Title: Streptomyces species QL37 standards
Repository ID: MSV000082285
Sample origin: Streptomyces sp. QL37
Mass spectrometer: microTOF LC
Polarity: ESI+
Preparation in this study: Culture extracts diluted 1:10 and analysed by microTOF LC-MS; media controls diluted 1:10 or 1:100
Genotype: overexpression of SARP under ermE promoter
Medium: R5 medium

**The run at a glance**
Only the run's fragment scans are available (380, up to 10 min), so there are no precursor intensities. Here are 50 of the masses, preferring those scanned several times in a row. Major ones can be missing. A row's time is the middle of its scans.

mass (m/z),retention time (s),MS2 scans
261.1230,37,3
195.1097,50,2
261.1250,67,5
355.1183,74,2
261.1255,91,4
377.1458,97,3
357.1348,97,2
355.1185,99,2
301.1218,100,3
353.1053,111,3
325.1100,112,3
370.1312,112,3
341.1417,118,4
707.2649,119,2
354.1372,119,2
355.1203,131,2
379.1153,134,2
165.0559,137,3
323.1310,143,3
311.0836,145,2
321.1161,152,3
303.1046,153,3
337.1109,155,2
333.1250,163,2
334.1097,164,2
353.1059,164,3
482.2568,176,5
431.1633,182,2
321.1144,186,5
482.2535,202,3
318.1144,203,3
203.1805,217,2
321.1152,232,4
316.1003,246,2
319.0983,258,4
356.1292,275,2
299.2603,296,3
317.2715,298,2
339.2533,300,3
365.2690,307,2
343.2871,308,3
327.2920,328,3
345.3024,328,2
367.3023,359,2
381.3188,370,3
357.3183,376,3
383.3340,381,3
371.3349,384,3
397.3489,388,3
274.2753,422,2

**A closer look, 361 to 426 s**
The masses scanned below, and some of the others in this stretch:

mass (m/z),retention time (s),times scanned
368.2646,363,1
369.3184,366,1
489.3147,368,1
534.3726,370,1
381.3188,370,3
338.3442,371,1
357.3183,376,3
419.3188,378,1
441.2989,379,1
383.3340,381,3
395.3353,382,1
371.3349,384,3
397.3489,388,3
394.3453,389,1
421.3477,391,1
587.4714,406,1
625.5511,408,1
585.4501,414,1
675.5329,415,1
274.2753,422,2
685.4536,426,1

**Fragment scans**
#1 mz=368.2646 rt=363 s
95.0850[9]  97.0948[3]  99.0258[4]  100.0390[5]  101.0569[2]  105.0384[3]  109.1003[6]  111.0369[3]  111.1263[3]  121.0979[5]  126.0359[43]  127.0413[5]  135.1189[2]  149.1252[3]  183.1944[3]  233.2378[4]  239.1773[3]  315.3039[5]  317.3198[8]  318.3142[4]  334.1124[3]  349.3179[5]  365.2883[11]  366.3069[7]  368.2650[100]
Ranked ion formulas (unconfirmed): C21H38NO2S+ 0.15. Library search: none.

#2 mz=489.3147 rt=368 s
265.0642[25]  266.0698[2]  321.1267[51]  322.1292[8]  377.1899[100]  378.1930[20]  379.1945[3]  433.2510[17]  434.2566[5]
C29H46O4P+; most likely C29H45O4P as [M+H]+. No structure assigned. Confidence 0.96.
Annotated peaks:
  321.1267 C17H22O4P+
  377.1899 C21H30O4P+
  433.2510 C25H38O4P+ (loss of C4H8)

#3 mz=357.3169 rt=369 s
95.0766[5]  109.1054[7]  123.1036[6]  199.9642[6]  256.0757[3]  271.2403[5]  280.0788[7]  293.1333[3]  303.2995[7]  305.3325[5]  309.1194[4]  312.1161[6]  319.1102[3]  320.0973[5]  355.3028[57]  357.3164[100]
Ranked ion formulas (unconfirmed): C25H41O+ 0.13. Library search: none.

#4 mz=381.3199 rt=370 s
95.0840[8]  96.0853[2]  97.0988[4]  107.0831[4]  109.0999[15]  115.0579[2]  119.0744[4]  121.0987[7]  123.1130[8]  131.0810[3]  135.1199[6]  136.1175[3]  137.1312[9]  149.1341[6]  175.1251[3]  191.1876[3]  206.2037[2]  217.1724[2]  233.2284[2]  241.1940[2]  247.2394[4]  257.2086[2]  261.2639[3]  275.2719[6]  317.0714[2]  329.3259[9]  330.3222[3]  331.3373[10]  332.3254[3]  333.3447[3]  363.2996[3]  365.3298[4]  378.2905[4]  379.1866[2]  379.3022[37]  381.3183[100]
Small ions: 149.1341 C11H17+. Ranked ion formulas (unconfirmed): C27H41O+ 0.23. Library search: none.

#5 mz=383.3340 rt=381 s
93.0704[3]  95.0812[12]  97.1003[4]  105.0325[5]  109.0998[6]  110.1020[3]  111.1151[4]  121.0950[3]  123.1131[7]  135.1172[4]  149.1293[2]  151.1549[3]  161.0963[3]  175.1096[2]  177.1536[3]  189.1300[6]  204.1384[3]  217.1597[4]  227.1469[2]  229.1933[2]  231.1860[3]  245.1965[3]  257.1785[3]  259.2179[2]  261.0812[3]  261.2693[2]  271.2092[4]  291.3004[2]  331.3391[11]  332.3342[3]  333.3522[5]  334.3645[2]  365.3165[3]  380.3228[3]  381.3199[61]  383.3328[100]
Small ions: 111.1151 C8H15+, 97.1003 C7H13+. No confident formula. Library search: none.

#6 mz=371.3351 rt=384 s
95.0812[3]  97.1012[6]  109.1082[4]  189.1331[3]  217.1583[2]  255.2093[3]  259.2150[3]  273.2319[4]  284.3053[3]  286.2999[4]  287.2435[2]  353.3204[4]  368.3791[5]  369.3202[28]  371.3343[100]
Losses from the precursor: H2O to 353.3204. Small ions: 97.1012 C7H13+. No confident formula. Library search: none.

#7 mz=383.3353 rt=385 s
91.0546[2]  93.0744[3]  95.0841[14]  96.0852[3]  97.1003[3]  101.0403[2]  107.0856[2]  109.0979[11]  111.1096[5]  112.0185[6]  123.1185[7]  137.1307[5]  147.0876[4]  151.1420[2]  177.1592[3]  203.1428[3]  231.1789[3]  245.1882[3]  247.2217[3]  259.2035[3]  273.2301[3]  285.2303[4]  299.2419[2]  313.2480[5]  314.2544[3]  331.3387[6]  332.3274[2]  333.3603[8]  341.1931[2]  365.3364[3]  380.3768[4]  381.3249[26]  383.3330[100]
Small ions: 123.1185 C9H15+, 97.1003 C7H13+. No confident formula. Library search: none.

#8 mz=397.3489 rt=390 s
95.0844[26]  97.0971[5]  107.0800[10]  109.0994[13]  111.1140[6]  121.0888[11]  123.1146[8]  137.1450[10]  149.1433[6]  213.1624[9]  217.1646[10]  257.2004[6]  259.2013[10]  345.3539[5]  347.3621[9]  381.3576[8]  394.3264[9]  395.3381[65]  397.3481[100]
Ion formula probably C28H45O+. This scan alone may not settle the call.

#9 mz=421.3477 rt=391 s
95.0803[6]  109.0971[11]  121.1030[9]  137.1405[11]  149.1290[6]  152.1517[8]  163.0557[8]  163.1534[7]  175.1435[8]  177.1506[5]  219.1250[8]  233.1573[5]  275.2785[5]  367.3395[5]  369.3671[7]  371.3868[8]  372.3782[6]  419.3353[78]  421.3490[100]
Small ions: 163.1534 C6H19N4O+, 121.1030 C9H13+. Ranked ion formulas (unconfirmed): C30H45O+ 0.24. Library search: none.

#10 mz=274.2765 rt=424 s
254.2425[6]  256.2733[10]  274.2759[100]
The ion is C16H36NO2+. This scan alone may not settle the call.

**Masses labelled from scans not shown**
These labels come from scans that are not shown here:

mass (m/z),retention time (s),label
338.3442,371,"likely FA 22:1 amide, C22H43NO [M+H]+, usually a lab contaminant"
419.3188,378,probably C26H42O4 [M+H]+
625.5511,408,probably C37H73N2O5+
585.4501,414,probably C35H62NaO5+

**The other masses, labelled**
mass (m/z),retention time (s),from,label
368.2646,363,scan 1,no label
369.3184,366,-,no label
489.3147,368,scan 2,probably C29H45O4P [M+H]+
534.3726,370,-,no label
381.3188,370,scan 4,no label
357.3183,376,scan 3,no label
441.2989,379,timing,probably [M+Na]+ of the molecule that gives 419.3188 (C26H42O4)
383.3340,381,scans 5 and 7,no label
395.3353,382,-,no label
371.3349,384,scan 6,no label
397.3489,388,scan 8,tentatively C28H45O+
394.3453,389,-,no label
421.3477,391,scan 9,no label
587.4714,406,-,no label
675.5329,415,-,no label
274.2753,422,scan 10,probably C16H36NO2+
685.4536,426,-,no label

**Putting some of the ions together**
- At 378 s, 2 masses probably come from one molecule, C26H42O4: 419.3188 [M+H]+ and 441.2989 [M+Na]+.